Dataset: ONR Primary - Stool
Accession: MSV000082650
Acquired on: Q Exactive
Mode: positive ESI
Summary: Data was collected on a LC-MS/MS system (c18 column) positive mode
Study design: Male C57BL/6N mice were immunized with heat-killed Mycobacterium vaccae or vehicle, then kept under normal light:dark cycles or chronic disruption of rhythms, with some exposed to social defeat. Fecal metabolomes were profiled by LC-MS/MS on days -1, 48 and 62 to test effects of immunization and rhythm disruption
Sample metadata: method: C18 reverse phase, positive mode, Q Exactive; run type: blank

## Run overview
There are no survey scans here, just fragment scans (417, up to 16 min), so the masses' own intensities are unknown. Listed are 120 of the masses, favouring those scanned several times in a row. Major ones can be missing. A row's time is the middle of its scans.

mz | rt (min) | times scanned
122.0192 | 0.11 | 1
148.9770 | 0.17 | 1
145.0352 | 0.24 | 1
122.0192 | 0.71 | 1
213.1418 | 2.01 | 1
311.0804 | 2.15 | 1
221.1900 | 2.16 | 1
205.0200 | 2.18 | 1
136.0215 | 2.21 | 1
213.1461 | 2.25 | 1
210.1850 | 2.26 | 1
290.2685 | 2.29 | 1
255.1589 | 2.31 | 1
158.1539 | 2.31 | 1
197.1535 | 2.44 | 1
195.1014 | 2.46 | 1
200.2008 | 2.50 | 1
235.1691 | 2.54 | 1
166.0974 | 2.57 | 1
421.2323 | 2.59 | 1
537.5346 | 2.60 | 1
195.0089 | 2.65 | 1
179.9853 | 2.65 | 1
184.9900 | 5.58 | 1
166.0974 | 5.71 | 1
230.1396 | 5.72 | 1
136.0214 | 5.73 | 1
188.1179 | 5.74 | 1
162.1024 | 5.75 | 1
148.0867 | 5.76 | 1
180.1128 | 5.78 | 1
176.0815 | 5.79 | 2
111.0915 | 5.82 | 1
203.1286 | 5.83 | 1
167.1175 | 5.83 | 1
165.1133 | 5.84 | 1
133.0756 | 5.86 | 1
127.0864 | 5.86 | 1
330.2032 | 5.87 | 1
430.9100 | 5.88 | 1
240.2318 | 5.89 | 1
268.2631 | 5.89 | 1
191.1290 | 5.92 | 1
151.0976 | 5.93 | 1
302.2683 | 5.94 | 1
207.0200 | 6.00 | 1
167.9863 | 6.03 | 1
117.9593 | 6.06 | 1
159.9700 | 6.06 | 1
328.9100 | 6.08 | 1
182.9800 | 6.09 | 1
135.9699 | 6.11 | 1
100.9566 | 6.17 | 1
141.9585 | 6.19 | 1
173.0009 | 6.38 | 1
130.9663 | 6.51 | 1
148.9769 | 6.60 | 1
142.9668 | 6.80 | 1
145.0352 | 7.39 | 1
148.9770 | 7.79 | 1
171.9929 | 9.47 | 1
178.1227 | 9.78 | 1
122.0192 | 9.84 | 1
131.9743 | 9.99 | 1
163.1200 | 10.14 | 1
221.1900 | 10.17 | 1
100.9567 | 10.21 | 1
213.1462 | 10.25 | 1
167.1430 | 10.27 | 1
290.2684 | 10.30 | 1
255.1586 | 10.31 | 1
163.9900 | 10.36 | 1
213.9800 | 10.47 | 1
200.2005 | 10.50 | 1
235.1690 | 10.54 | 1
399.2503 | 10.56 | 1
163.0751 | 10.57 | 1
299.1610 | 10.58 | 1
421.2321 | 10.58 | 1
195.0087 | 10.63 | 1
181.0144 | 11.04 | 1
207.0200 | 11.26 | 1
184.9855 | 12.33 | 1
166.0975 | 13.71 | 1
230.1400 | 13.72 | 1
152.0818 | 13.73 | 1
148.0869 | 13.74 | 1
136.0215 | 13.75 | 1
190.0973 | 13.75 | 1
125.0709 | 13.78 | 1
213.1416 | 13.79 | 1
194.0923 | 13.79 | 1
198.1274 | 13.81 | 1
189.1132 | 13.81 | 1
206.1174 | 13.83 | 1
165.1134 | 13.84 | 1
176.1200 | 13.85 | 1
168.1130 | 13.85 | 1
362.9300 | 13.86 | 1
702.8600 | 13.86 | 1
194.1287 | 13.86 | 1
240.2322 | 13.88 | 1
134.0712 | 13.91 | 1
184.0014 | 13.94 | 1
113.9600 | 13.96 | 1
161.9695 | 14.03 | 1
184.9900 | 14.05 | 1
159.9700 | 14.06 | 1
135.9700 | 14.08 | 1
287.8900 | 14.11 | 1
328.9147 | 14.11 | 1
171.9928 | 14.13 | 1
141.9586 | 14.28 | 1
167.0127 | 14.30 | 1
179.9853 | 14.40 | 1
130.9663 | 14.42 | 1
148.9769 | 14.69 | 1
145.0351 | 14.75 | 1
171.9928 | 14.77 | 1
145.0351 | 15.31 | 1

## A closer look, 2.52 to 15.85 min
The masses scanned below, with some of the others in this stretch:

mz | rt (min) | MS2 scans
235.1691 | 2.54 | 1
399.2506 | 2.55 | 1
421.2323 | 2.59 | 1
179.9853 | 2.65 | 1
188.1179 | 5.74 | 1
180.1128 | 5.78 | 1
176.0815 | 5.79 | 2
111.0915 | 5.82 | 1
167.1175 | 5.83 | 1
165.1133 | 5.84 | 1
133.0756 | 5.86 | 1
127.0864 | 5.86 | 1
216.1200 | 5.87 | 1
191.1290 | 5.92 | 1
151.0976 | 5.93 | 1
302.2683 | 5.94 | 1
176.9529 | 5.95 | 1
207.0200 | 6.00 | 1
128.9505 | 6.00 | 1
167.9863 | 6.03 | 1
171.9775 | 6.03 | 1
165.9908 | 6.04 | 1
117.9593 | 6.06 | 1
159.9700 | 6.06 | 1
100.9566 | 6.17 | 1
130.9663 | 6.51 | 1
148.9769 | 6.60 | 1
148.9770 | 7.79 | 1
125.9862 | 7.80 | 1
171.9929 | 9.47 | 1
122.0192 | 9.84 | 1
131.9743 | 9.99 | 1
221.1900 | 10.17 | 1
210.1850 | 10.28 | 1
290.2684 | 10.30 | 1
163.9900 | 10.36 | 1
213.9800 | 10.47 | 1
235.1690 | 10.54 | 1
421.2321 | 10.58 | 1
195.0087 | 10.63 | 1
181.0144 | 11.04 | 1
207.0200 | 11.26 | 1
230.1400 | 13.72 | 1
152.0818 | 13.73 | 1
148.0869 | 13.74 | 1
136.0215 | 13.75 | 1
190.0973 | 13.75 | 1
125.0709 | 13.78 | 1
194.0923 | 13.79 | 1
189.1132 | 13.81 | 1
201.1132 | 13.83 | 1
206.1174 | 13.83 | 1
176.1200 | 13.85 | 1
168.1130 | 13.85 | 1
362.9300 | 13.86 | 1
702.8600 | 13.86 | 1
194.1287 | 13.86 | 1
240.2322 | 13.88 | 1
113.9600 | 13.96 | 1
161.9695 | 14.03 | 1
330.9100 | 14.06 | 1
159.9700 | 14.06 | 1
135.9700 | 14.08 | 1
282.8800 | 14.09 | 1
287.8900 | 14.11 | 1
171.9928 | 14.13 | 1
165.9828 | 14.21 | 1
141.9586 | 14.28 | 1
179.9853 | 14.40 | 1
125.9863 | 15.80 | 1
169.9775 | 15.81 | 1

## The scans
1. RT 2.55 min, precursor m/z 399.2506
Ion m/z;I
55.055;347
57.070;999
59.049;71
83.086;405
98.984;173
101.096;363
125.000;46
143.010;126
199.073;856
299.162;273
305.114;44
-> [M+H]+ of C18H39O7P; best candidate, uncertain: Tri(butoxyethyl)phosphate, CCCCOCCOP(=O)(OCCOCCCC)OCCOCCCC. Class: Organic phosphoric acids and derivatives.
Peak formulas, by exact mass: 55.055: C4H7+; 57.070: C4H9+; 59.049: C3H7O+; 83.086: C6H11+; 98.984: H4O4P+; 101.096: C6H13O+; 125.000: C2H6O4P+; 143.010: C2H8O5P+; 199.073: C6H16O5P+; 299.162: C12H28O6P+
Ranked candidates for C18H39O7P [M+H]+: Tri(butoxyethyl)phosphate, CCCCOCCOP(=O)(OCCOCCCC)OCCOCCCC: 0.51; none of these: 0.49

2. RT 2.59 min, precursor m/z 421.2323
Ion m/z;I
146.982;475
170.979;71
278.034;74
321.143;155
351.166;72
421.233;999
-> Appears at about the same time as scan 1, and together they fit one molecule, C18H39O7P, as [M+H]+ there and [M+Na]+ here. [M+Na]+ of C18H39O7P; best candidate, uncertain: Tri(butoxyethyl)phosphate, CCCCOCCOP(=O)(OCCOCCCC)OCCOCCCC. Class: Organic phosphoric acids and derivatives.
Peak formulas, by exact mass: 146.982: C2H5NaO4P+; 321.143: C12H27NaO6P+; 421.233: C18H39NaO7P+ (precursor)
Ranked candidates for C18H39O7P [M+Na]+: Tri(butoxyethyl)phosphate, CCCCOCCOP(=O)(OCCOCCCC)OCCOCCCC: 0.63; 2-[2-(2-dodecoxyethoxy)ethoxy]ethyl dihydrogen phosphate, CCCCCCCCCCCCOCCOCCOCCOP(=O)(O)O: 0.06; none of these: 0.31

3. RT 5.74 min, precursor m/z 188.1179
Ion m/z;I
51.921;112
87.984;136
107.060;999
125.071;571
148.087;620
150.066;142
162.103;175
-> Ion C11H14N3+, likely [M+H]+ of C11H13N3; structure open.
Peak formulas, by exact mass: 107.060: C6H7N2+ loss of C5H7N; 148.087: C8H10N3+ loss of C3H4; 162.103: C9H12N3+ loss of C2H2
Ranked candidates for C11H13N3 [M+H]+: 7-methyl-2-(2-methylcyclopropyl)-1H-imidazo[4,5-b]pyridine, Cc1ccnc2nc(C3CC3C)[nH]c12: 0.11; none of these: 0.89

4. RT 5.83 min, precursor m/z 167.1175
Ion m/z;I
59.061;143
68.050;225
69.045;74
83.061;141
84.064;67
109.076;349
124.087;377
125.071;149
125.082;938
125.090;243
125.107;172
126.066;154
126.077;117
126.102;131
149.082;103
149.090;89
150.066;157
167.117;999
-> Tentative composition C9H15N2O+. This spectrum alone may not be enough to confirm it.

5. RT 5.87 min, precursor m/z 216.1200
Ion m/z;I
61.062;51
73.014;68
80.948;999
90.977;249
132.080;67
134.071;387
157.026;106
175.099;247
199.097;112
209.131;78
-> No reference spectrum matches. Formula: undetermined.

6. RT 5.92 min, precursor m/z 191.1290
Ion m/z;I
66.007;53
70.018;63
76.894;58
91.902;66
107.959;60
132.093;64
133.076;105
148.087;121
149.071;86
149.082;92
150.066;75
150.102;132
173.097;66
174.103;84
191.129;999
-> Tentative composition C10H15N4+.

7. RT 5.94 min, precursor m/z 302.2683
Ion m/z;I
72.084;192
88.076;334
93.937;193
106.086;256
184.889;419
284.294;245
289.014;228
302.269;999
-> The ion is C17H36NO3+. A better scan would help confirm this.

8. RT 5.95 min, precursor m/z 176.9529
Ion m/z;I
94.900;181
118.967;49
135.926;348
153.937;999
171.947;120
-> Reads as inorganic or metal-containing ion.

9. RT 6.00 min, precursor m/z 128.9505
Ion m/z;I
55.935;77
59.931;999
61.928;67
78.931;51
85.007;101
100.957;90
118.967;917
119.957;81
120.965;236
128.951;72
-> Reads as inorganic or metal-containing ion.

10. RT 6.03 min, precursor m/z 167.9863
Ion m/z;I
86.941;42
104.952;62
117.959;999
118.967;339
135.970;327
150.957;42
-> Reads as inorganic or metal-containing ion.

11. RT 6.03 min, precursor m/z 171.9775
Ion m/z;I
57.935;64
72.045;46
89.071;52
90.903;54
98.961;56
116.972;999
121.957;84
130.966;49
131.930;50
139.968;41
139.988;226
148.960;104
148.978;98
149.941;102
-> Reads as inorganic or metal-containing ion.

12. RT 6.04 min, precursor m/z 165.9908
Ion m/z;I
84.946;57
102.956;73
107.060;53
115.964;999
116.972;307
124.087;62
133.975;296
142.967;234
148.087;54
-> Reads as inorganic or metal-containing ion.

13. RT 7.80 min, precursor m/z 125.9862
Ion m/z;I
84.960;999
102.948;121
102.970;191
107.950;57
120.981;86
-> Reads as inorganic or metal-containing ion.

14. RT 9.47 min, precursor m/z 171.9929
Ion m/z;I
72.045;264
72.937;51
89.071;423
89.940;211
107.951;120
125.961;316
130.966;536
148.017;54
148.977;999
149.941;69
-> Reads as inorganic or metal-containing ion.

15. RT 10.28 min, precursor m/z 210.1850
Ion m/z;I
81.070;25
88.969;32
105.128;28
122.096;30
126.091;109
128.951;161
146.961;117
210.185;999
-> Reads as inorganic or metal-containing ion.

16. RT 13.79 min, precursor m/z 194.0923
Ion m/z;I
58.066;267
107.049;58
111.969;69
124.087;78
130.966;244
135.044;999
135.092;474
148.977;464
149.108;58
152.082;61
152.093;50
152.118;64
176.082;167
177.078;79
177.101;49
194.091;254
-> Tentative composition C9H12N3O2+.
Peak formulas, by exact mass: 58.066: C3H8N+; 107.049: C7H7O+ loss of C2H5N3O; 124.087: C6H10N3+ loss of C3H2O2; 135.044: C8H7O2+ loss of CH5N3; 135.092: C8H11N2+ loss of CHNO2; 152.082: C7H10N3O+ loss of C2H2O; 176.082: C9H10N3O+ loss of H2O; 194.091: C9H12N3O2+ (precursor)

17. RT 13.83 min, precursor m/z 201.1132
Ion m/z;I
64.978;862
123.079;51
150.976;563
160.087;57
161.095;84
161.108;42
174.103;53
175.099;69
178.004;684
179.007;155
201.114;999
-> Tentative composition C11H13N4+. This spectrum alone may not be enough to confirm it. Much of the strong signal is not assigned to this ion.

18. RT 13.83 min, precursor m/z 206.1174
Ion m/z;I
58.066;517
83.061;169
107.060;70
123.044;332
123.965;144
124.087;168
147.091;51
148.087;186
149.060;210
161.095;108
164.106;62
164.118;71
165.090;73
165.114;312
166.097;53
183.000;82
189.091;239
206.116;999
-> The ion is C12H16NO2+.

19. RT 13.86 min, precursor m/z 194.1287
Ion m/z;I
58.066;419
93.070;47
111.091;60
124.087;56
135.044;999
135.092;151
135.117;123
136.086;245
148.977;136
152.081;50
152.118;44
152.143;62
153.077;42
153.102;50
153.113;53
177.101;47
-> Tentative composition C10H16N3O+.

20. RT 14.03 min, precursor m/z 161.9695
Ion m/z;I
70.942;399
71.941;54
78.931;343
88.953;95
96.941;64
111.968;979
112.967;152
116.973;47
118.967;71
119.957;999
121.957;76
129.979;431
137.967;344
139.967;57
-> Reads as inorganic or metal-containing ion.

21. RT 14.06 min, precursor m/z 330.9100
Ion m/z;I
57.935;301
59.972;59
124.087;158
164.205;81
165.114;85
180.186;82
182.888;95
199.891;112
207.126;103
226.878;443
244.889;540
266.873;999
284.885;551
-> Reads as inorganic or metal-containing ion.

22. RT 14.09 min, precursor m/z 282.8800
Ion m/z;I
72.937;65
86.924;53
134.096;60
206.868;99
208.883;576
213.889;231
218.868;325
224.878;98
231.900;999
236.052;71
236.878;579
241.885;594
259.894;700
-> Reads as inorganic or metal-containing ion.

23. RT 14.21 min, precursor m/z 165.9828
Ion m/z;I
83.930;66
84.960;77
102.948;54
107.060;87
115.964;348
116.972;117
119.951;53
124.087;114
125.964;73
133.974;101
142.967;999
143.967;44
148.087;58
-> Reads as inorganic or metal-containing ion.

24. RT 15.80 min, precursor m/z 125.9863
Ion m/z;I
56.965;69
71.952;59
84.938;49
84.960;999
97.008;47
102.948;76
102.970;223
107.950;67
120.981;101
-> Reads as inorganic or metal-containing ion.

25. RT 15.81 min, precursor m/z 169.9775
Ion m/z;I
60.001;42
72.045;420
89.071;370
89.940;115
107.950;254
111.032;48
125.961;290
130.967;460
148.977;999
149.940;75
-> Reads as inorganic or metal-containing ion.

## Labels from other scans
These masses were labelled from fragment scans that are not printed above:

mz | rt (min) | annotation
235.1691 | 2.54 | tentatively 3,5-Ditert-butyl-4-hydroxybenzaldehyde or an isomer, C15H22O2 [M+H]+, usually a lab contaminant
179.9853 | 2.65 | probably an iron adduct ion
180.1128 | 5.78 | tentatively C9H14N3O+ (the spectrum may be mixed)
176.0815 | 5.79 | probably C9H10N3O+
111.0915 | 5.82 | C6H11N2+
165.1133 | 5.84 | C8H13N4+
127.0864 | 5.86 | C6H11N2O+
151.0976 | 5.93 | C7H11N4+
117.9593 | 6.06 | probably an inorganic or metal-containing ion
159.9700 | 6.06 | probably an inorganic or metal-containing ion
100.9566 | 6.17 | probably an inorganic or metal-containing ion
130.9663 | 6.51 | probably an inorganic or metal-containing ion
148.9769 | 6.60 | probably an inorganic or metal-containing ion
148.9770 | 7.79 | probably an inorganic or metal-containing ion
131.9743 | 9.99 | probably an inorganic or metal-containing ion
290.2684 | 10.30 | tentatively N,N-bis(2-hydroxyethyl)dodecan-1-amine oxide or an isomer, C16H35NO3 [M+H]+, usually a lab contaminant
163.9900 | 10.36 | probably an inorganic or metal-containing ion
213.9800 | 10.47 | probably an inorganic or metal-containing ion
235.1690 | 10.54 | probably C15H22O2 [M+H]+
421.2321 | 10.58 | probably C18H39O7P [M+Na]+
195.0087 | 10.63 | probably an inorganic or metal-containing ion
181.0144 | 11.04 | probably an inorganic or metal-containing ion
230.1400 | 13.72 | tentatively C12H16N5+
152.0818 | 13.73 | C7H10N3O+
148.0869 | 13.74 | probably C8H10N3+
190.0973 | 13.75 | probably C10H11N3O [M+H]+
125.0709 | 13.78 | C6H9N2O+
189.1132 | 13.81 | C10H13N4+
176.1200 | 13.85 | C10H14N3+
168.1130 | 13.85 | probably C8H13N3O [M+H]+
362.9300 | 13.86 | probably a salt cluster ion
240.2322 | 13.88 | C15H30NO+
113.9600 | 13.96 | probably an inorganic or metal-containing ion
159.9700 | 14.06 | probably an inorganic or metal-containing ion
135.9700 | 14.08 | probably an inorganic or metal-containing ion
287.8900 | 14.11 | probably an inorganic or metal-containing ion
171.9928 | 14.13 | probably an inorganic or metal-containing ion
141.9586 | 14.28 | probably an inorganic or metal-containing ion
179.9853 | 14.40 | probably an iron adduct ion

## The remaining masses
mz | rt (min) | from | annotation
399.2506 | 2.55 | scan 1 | tentatively Tri(butoxyethyl)phosphate, C18H39O7P [M+H]+, usually a lab contaminant
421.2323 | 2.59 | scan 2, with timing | probably [M+Na]+ of the molecule that gives 399.2506 (tentatively Tri(butoxyethyl)phosphate), usually a lab contaminant
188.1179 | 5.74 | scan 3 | probably C11H13N3 [M+H]+
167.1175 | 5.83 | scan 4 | tentatively C9H15N2O+
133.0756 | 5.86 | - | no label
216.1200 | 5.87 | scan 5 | no label
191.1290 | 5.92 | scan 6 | tentatively C10H15N4+
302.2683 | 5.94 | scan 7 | probably C17H36NO3+
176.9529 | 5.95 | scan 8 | probably an inorganic or metal-containing ion
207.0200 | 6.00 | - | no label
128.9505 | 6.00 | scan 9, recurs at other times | probably an inorganic or metal-containing ion (perhaps background, or a peak's tail)
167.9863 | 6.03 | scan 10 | probably an inorganic or metal-containing ion
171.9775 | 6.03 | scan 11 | probably an inorganic or metal-containing ion
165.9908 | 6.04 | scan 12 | probably an inorganic or metal-containing ion
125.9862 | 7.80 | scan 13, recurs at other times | probably an inorganic or metal-containing ion (perhaps background, or a peak's tail)
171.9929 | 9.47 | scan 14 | probably an inorganic or metal-containing ion
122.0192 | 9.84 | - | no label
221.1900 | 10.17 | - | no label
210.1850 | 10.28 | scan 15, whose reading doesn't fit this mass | no label
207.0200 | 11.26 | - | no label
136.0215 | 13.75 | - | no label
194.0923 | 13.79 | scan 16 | tentatively C9H12N3O2+
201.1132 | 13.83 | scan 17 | tentatively C11H13N4+ (the spectrum may be mixed)
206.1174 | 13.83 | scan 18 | probably C12H16NO2+
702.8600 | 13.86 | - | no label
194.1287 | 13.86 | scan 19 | tentatively C10H16N3O+
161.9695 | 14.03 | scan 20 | probably an inorganic or metal-containing ion
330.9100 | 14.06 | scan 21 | probably an inorganic or metal-containing ion
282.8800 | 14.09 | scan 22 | probably an inorganic or metal-containing ion
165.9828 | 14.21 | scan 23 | probably an inorganic or metal-containing ion
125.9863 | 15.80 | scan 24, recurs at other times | probably an inorganic or metal-containing ion (perhaps background, or a peak's tail)
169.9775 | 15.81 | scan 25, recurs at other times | probably an inorganic or metal-containing ion (perhaps background, or a peak's tail)

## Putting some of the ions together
- At 2.55 min, 2 masses probably come from one molecule, tentatively Tri(butoxyethyl)phosphate (C18H39O7P), usually a lab contaminant: 399.2506 [M+H]+ and 421.2323 [M+Na]+.